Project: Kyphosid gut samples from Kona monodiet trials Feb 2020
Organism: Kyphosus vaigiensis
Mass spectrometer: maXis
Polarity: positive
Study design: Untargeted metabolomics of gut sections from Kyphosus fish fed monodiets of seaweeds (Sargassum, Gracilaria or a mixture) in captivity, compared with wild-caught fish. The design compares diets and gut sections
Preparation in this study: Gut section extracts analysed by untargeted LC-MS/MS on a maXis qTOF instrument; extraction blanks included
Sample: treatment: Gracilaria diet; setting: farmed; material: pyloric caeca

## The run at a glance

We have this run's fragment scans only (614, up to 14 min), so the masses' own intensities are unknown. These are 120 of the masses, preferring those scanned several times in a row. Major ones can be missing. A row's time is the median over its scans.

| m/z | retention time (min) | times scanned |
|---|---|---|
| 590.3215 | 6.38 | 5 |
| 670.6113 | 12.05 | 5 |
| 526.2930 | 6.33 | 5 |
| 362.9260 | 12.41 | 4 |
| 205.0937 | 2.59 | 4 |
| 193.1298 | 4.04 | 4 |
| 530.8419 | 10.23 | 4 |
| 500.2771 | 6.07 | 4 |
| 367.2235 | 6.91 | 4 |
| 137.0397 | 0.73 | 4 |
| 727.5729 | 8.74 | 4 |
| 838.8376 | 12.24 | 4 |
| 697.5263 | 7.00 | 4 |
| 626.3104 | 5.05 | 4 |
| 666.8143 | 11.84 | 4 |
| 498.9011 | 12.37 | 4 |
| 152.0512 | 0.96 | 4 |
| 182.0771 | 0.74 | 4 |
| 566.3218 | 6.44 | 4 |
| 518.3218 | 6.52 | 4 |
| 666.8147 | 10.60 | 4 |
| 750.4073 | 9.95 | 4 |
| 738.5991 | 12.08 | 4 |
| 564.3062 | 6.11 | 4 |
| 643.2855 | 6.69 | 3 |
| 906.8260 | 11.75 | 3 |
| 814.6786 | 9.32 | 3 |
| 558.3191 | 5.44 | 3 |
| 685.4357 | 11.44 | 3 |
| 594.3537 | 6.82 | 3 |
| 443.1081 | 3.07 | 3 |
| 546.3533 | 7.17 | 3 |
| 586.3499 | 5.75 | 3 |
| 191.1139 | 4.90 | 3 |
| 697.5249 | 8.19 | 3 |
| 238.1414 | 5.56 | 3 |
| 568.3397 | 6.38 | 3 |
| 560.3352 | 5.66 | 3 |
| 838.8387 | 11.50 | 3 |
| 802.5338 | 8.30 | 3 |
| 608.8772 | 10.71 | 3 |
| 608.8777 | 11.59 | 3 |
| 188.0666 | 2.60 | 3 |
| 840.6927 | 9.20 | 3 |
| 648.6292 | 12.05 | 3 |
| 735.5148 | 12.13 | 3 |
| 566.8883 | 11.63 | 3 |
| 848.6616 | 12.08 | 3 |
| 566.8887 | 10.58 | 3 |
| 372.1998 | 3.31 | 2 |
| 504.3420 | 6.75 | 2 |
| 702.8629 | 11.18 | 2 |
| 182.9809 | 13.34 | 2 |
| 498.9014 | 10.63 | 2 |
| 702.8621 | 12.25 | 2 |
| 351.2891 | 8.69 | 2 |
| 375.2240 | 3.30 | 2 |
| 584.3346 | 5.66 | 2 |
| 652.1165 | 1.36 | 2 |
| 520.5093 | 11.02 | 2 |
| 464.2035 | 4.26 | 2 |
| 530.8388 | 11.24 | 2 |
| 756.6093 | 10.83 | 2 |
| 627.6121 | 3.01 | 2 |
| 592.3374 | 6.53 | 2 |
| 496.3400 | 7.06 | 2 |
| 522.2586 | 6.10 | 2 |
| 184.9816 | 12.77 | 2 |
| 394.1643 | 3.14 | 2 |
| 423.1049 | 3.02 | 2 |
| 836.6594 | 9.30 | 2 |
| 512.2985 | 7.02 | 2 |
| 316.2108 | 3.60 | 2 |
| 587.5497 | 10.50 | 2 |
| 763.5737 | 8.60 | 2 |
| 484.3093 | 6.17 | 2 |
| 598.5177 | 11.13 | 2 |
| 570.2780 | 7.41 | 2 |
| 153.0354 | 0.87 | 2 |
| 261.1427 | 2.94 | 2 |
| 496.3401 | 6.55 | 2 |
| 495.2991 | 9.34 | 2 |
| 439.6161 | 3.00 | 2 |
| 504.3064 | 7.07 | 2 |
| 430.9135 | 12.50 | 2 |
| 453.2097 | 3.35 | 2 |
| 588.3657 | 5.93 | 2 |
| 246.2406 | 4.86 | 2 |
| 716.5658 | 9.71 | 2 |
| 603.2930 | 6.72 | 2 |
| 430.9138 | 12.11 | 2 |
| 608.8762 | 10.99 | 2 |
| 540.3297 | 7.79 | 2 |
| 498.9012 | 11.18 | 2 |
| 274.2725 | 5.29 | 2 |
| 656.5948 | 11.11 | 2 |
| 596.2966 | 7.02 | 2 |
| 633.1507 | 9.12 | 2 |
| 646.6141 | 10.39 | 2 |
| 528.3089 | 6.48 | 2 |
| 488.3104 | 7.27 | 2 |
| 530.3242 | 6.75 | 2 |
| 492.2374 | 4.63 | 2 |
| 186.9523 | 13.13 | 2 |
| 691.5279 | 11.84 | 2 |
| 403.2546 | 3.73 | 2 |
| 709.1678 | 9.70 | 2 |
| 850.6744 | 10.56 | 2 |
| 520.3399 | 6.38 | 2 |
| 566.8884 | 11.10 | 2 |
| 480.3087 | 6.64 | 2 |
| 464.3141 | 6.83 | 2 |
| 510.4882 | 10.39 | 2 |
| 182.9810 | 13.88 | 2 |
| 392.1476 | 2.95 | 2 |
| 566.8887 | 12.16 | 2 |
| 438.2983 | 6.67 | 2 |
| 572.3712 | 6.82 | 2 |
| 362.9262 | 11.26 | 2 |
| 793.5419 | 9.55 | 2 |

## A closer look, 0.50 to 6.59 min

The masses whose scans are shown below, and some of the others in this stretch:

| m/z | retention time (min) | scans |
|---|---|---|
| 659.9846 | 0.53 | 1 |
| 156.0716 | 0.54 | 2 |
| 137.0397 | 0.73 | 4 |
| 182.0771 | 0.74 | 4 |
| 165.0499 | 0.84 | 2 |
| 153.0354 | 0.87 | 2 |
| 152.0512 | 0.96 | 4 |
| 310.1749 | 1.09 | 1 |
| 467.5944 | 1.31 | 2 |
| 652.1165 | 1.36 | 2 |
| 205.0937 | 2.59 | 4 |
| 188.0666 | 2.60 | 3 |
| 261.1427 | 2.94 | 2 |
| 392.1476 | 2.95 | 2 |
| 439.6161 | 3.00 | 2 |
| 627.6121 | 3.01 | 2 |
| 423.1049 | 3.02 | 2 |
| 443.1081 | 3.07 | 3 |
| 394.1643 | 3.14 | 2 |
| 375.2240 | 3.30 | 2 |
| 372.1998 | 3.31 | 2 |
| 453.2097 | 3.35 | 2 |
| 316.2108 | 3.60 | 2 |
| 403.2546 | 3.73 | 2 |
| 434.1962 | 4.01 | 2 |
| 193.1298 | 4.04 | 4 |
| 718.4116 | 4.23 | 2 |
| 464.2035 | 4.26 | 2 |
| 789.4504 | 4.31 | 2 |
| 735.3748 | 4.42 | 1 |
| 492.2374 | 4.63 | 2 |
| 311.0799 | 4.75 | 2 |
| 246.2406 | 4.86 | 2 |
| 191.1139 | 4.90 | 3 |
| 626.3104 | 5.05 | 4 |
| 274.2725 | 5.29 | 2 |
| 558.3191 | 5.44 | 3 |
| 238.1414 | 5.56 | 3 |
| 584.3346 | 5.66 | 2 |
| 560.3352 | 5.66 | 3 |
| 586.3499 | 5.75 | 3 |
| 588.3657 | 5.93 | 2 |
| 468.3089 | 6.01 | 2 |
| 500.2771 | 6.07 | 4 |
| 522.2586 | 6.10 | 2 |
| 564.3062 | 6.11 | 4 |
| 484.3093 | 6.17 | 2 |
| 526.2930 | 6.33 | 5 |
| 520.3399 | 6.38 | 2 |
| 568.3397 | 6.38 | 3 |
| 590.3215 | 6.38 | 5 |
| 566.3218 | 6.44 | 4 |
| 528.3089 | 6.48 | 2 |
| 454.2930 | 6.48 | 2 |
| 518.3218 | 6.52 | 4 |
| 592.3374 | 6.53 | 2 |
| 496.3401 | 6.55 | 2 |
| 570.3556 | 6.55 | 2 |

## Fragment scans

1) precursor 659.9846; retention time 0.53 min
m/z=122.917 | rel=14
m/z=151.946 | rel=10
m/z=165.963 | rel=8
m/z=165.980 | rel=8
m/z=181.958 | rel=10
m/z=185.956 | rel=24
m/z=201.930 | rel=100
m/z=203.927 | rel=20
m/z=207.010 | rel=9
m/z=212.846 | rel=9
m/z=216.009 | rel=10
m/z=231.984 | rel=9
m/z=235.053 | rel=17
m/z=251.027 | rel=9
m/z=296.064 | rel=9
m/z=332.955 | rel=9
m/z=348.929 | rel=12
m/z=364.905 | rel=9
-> Reads as inorganic or metal-containing ion. This scan alone may not settle the call. (p = 0.78)

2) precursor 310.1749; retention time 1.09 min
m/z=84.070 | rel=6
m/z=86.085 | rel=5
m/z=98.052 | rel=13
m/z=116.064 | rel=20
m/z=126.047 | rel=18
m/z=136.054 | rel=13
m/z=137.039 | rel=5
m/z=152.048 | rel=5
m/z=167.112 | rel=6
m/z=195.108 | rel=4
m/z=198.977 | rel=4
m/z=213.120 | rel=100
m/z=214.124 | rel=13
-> Ion formula probably C15H24N3O4+. This scan alone may not settle the call. Much of the strong signal is not assigned to this ion.

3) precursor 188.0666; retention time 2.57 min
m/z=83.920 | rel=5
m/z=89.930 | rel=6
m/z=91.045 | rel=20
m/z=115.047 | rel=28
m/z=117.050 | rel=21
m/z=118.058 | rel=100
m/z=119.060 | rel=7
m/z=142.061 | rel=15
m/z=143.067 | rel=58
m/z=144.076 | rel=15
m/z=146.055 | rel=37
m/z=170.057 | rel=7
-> Neutral losses: CO2 to 144.076, CH2O2 to 142.061.

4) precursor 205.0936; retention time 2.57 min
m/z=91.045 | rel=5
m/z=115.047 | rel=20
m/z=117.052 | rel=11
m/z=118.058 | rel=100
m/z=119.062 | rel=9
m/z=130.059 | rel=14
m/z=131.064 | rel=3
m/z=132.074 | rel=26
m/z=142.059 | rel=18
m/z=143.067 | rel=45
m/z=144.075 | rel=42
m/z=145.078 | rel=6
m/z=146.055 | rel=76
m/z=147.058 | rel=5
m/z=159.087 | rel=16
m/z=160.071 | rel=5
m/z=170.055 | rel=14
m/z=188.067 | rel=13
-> Neutral losses: NH3 to 188.067, CH2O2 to 159.087.

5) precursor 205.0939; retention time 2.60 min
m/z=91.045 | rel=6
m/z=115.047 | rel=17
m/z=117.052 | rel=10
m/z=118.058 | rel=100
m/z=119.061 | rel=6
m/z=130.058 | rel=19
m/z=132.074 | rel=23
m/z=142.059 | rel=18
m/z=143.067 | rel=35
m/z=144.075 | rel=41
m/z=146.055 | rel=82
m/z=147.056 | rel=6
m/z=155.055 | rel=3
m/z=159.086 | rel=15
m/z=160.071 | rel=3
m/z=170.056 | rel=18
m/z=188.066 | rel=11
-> Neutral losses: NH3 to 188.066, H2O + NH3 to 170.056.

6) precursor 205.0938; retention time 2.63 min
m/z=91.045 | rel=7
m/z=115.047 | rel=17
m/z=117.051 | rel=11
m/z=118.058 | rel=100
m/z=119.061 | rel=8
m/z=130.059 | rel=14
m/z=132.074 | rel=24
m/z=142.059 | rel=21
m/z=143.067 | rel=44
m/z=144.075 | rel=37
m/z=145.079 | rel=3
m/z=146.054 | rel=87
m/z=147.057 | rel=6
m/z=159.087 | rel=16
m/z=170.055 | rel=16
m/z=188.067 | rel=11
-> Neutral losses: NH3 to 188.067.

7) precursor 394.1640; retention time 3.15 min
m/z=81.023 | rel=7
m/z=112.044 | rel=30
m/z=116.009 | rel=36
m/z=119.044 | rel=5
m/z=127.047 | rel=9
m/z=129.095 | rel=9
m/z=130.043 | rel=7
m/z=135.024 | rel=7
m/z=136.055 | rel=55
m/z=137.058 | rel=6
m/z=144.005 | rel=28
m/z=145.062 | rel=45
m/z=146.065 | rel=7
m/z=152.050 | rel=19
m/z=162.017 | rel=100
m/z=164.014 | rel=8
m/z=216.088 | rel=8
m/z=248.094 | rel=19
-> Ion formula C15H28N3O7S+; adduct and structure open. (p = 0.94). Likely class: Carboxylic acids and derivatives. This scan alone may not settle the call.
Annotated peaks:
- 216.088 C9H14NO5+
- 145.062 C5H9N2O3+
- 144.005 C3H2N3O4+
- 130.043 C4H8N3S+

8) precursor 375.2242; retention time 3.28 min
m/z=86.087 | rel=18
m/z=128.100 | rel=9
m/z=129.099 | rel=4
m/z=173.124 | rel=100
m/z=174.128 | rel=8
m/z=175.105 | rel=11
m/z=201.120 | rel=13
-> Ion formula C16H31N4O6+; adduct and structure open. This scan alone may not settle the call.

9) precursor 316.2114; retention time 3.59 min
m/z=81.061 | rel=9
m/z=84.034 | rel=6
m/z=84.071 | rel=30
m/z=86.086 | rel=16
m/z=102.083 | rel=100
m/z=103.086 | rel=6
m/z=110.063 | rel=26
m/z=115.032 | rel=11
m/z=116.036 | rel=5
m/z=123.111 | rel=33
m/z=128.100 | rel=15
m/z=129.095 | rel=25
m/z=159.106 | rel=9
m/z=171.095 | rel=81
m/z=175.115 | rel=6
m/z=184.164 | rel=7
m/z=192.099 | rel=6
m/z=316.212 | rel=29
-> Ion formula C16H30NO5+; adduct and structure open. This scan alone may not settle the call. Much of the strong signal is not assigned to this ion.

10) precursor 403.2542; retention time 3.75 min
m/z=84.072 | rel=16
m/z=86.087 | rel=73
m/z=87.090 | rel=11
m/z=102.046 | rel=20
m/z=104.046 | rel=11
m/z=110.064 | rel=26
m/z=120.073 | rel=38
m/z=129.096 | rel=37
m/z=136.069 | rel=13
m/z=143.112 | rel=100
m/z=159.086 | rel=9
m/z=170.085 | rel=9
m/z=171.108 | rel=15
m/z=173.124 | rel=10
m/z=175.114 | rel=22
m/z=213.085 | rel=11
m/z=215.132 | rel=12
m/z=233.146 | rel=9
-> Ion formula probably C18H35N4O6+. This scan alone may not settle the call. Much of the strong signal is not assigned to this ion.

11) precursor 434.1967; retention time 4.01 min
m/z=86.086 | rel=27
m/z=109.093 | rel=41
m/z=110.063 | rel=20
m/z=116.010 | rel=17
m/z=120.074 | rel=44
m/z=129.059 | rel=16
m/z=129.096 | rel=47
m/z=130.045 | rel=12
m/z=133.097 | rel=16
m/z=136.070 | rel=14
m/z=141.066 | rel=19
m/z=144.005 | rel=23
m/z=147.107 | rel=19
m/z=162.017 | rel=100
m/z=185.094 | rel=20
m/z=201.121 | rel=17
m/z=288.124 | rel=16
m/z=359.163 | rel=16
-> Ion formula probably C18H32N3O7S+. This scan alone may not settle the call.

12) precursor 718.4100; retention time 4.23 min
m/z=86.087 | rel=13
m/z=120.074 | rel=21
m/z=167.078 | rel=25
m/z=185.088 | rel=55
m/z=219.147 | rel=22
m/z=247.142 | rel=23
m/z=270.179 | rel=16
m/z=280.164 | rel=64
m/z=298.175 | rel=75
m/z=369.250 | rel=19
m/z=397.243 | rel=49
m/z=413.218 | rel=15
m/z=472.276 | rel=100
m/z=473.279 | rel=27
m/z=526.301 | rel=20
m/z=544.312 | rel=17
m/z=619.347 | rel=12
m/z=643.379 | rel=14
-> C35H56N7O9+; most likely C35H55N7O9 as [M+H]+. No structure assigned. (p = 0.95). Likely class: Polypeptides.
Annotated peaks:
- 643.379 C33H51N6O7+ (C2H5NO2 lost)
- 619.347 C30H47N6O8+ (C5H9NO lost)
- 544.312 C28H42N5O6+
- 472.276 C21H38N5O7+
- 369.250 C18H33N4O4+
- 270.179 C11H22N6O2+•
Chance of each structure for C35H55N7O9 [M+H]+:
- 0.14 CC(C)CC(NC(=O)C(CO)NC(=O)C1CCCN1C(=O)C(Cc1ccccc1)NC(=O)C(N)C(C)C)C(=O)NC(C(=O)NCC(=O)O)C(C)C (in silico)
- 0.86 other

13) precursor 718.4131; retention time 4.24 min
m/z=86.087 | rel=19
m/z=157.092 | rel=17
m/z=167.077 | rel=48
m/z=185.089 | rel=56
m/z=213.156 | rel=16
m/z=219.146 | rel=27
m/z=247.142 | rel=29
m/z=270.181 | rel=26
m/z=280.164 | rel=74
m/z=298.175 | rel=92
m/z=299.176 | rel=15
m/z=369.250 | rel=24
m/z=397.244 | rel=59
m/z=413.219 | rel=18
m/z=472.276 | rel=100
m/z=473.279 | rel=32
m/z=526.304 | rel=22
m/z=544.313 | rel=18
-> C35H56N7O9+; most likely C35H55N7O9 as [M+H]+. No structure assigned. (p = 0.94). Likely class: Polypeptides.
Annotated peaks:
- 544.313 C28H42N5O6+
- 526.304 C28H40N5O5+
- 472.276 C21H38N5O7+
- 369.250 C18H33N4O4+
- 270.181 C13H24N3O3+
- 219.146 C8H19N4O3+
Chance of each structure for C35H55N7O9 [M+H]+:
- 0.14 CC(C)CC(NC(=O)C(CO)NC(=O)C1CCCN1C(=O)C(Cc1ccccc1)NC(=O)C(N)C(C)C)C(=O)NC(C(=O)NCC(=O)O)C(C)C (in silico)
- 0.86 other

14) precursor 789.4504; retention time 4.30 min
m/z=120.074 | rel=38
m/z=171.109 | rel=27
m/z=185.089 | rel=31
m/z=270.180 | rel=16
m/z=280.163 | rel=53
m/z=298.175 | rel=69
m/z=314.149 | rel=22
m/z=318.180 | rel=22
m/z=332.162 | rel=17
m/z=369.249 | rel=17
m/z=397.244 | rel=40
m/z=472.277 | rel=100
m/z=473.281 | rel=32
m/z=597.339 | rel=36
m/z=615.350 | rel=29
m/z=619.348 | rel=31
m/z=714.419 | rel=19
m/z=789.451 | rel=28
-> C38H61N8O10+; most likely C38H60N8O10 as [M+H]+. No structure assigned. (p = 0.95). Likely class: Polypeptides.
Annotated peaks:
- 789.451 precursor
- 714.419 C36H56N7O8+ (C2H5NO2 lost)
- 615.350 C31H47N6O7+
- 472.277 C21H38N5O7+
- 332.162 C18H18N7+
- 314.149 C17H20N3O3+
- 270.180 C11H22N6O2+•

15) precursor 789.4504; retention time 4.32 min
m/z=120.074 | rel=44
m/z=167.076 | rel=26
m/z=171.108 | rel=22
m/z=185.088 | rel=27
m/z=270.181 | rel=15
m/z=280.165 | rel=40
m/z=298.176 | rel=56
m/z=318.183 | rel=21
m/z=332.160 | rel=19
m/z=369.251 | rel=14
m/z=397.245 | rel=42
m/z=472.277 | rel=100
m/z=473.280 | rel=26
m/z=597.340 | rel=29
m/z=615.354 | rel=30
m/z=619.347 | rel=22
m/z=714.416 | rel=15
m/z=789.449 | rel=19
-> C38H61N8O10+; most likely C38H60N8O10 as [M+H]+. No structure assigned. (p = 0.94). Likely class: Polypeptides.
Annotated peaks:
- 789.449 precursor
- 714.416 C36H56N7O8+ (C2H5NO2 lost)
- 472.277 C21H38N5O7+
- 332.160 C17H22N3O4+
- 280.165 C14H22N3O3+
- 270.181 C13H24N3O3+

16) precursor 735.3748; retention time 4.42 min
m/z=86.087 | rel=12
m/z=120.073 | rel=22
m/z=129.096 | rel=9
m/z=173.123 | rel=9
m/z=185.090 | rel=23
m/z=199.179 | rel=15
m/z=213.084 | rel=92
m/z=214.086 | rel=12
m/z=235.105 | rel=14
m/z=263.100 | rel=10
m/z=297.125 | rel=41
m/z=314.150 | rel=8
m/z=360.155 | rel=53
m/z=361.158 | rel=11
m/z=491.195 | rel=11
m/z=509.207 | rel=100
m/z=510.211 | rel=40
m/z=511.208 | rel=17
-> C35H55N6O9S+; most likely C35H54N6O9S as [M+H]+. No structure assigned. (p = 0.95). Likely class: Polypeptides.
Annotated peaks:
- 511.208 C27H31N2O8+
- 509.207 C23H33N4O7S+
- 491.195 C23H31N4O6S+
- 213.084 C4H13N4O6+
- 185.090 C6H11N5O2+•
Chance of each structure for C35H54N6O9S [M+H]+:
- 0.07 CCC(C)C(NC(=O)C(N)CC(C)C)C(=O)N1CCCC1C(=O)NC(CC(=O)O)C(=O)NC(Cc1ccccc1)C(=O)NC(CCSC)C(=O)O (in silico)
- 0.05 CCC(C)C(N)C(=O)NC(C(=O)N1CCCC1C(=O)NC(CC(=O)O)C(=O)NC(Cc1ccccc1)C(=O)NC(CCSC)C(=O)O)C(C)CC (in silico)
- 0.88 other

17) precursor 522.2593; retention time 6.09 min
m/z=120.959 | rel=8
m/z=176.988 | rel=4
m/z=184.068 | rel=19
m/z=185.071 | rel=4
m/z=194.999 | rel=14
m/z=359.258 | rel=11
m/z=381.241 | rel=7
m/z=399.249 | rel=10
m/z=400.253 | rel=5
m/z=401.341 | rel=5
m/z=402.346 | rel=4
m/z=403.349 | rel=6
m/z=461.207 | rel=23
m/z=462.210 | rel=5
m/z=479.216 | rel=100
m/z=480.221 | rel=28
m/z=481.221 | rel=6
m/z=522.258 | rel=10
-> Ion formula C25H42NNaO7P+; adduct and structure open. (p = 0.97). Likely class: Glycerophospholipids.
Annotated peaks:
- 522.258 precursor
- 479.216 C23H37NaO7P+ (C2H5N lost)
- 461.207 C23H35NaO6P+ (C2H7NO lost)
- 399.249 C23H36NaO4+
- 359.258 C23H35O3+

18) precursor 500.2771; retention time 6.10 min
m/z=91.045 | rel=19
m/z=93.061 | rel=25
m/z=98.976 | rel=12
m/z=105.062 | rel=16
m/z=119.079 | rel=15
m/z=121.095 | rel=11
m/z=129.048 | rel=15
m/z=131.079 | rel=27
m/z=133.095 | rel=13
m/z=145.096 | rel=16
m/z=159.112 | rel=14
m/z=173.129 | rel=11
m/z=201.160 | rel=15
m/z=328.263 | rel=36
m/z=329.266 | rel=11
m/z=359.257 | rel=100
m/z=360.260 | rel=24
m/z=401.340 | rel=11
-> Fragments are those of a lysophosphatidylethanolamine. Mass fits LPE 20:5, C25H42NO7P, as [M+H]+. The chain is known only by its carbons and double bonds.
Annotated peaks:
- 359.257 C23H35O3+
- 328.263 C22H34NO+

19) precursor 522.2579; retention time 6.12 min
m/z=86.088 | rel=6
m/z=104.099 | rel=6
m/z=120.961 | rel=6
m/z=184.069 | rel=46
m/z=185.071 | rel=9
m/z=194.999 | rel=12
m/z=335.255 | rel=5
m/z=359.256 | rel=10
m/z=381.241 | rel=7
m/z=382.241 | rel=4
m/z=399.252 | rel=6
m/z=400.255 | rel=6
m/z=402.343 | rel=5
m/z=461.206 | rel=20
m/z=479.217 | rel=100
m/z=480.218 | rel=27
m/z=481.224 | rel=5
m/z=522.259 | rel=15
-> Comes out with scan 18, and together they fit one molecule, C25H42NO7P, as [M+H]+ there and [M+Na]+ here. So this ion is probably C25H42NNaO7P+.
Annotated peaks:
- 522.259 precursor
- 479.217 C23H37NaO7P+ (C2H5N lost)
- 461.206 C23H35NaO6P+ (C2H7NO lost)
- 359.256 C21H36NaO3+
- 335.255 C19H36NaO3+

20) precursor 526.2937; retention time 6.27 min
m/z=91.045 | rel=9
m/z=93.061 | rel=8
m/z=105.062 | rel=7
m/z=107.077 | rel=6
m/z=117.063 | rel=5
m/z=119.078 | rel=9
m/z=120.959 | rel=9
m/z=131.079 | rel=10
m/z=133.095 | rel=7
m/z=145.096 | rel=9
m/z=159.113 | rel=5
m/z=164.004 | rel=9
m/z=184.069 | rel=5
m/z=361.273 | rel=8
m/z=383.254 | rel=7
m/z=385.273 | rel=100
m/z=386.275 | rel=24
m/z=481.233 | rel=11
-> Fragments are those of a lysophosphatidylethanolamine. Mass fits LPE 22:6, C27H44NO7P, as [M+H]+.
Annotated peaks:
- 385.273 C25H37O3+
- 361.273 C23H37O3+

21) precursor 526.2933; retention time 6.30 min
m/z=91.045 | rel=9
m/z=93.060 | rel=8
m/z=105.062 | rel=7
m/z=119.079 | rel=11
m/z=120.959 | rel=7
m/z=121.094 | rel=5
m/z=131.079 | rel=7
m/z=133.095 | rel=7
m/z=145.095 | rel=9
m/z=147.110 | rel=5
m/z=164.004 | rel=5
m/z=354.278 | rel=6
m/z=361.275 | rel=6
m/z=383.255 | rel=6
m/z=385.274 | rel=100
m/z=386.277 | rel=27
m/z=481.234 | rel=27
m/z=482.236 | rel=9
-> Ion formula C27H45NO7P+; adduct and structure open. (p = 0.98).
Annotated peaks:
- 481.234 C25H38O7P+ (C2H7N lost)
- 385.274 C25H37O3+
- 383.255 C18H40O6P+
- 361.275 C23H37O3+

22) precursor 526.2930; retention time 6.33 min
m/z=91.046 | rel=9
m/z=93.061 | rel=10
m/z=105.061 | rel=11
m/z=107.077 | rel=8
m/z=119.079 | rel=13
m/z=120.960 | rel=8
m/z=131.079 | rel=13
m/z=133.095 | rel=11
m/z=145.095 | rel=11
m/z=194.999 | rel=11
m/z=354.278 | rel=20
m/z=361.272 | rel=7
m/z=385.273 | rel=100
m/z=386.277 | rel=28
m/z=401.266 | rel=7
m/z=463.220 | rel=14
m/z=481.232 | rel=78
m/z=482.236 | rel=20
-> Fragments are those of a lysophosphatidylethanolamine. Mass fits LPE 22:6, C27H44NO7P, as [M+H]+.
Annotated peaks:
- 385.273 C25H37O3+

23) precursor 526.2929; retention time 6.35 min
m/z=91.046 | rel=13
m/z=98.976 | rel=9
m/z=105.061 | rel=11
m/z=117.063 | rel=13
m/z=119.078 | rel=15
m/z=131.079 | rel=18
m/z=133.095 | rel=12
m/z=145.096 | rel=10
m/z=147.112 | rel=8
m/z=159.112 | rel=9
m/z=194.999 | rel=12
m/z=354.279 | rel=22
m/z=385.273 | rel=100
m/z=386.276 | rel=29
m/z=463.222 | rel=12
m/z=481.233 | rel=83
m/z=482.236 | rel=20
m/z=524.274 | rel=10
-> Lipid: LPE 22:6 (C27H44NO7P, [M+H]+).
Annotated peaks:
- 385.273 C25H37O3+
- 354.279 C24H36NO+

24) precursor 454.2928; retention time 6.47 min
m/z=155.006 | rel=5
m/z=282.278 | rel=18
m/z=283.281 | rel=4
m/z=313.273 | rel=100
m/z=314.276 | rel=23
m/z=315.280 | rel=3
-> lysophosphatidylethanolamine; LPE 16:0; C21H44NO7P; [M+H]+. Branching and the place of the chain on the backbone are not determined.
Annotated peaks:
- 313.273 C19H37O3+

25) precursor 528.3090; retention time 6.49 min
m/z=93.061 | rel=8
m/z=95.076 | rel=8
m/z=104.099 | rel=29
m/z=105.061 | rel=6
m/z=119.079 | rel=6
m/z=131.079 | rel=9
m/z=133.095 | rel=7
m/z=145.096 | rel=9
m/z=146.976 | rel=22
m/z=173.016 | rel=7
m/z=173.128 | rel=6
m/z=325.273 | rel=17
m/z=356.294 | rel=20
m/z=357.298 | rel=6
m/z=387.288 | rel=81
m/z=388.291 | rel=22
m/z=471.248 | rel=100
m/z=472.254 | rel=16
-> LPE 22:5, C27H46NO7P, [M+H]+; lysophosphatidylethanolamine by its class-specific fragments.
Annotated peaks:
- 387.288 C25H39O3+
- 356.294 C24H38NO+
- 325.273 C20H37O3+

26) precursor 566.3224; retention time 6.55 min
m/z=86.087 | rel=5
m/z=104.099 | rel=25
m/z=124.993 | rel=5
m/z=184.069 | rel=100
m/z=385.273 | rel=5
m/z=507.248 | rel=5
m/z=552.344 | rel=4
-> Ion formula C28H50NNaO7P+; adduct and structure open. This scan alone may not settle the call.

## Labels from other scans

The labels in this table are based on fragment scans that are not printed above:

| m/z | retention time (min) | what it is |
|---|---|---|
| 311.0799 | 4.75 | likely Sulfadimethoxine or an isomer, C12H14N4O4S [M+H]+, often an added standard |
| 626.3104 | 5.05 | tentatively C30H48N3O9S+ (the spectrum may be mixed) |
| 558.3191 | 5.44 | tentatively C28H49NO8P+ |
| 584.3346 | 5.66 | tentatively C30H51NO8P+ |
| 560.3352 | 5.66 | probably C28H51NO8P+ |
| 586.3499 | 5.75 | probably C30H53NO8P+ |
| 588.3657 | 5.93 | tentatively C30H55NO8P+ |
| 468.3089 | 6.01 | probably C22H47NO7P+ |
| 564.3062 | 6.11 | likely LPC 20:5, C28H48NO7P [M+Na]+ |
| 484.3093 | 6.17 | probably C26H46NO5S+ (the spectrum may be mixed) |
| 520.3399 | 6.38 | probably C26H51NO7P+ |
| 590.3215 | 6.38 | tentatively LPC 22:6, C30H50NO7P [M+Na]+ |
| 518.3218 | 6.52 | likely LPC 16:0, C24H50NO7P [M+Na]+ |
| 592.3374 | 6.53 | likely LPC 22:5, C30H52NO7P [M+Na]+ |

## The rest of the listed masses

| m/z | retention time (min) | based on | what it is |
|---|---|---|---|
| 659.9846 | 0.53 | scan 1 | probably an inorganic or metal-containing ion |
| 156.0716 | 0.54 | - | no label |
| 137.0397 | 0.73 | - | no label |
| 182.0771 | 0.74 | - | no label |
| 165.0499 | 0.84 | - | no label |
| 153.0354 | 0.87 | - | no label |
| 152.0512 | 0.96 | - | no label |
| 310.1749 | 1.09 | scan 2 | tentatively C15H24N3O4+ (the spectrum may be mixed) |
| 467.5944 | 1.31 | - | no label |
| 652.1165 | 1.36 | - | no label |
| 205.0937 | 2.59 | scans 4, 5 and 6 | no label |
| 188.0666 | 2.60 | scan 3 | no label |
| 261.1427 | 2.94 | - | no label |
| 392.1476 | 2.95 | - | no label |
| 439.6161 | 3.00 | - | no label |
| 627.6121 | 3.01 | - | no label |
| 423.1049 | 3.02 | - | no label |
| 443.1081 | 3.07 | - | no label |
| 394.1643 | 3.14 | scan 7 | probably C15H28N3O7S+ |
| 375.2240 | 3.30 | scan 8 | probably C16H31N4O6+ |
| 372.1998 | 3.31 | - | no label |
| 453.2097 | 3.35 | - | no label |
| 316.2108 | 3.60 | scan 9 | probably C16H30NO5+ (the spectrum may be mixed) |
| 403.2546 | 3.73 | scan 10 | tentatively C18H35N4O6+ (the spectrum may be mixed) |
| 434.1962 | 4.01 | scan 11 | tentatively C18H32N3O7S+ |
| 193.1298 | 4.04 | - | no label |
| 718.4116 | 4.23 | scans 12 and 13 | probably C35H55N7O9 [M+H]+ |
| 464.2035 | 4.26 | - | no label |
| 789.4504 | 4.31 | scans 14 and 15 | probably C38H60N8O10 [M+H]+ |
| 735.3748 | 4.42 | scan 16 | probably C35H54N6O9S [M+H]+ |
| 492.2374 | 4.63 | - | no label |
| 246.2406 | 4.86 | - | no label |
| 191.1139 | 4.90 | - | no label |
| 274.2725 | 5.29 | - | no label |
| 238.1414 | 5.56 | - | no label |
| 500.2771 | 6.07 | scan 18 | LPE 20:5, C25H42NO7P [M+H]+ |
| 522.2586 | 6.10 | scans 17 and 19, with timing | probably [M+Na]+ of the molecule that gives 500.2771 (LPE 20:5) |
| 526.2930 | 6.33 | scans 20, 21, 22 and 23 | LPE 22:6, C27H44NO7P [M+H]+ |
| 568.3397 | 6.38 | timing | probably [M+H]+ of the molecule that gives 590.3215 (tentatively LPC 22:6) |
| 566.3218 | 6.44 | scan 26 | probably C28H50NNaO7P+ |
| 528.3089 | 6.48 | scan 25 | LPE 22:5, C27H46NO7P [M+H]+ |
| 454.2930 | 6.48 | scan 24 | LPE 16:0, C21H44NO7P [M+H]+ |
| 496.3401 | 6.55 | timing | probably [M+H]+ of the molecule that gives 518.3218 (likely LPC 16:0) |
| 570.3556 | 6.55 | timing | probably [M+H]+ of the molecule that gives 592.3374 (likely LPC 22:5) |

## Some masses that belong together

- At 6.07 min, 2 masses probably come from one molecule, LPE 20:5 (C25H42NO7P): 500.2771 [M+H]+ and 522.2586 [M+Na]+.
- At 6.38 min, 2 masses probably come from one molecule, tentatively LPC 22:6 (C30H50NO7P): 590.3215 [M+Na]+ and 568.3397 [M+H]+.
- At 6.52 min, 2 masses probably come from one molecule, likely LPC 16:0 (C24H50NO7P): 518.3218 [M+Na]+ and 496.3401 [M+H]+.
- At 6.53 min, 2 masses probably come from one molecule, likely LPC 22:5 (C30H52NO7P): 592.3374 [M+Na]+ and 570.3556 [M+H]+.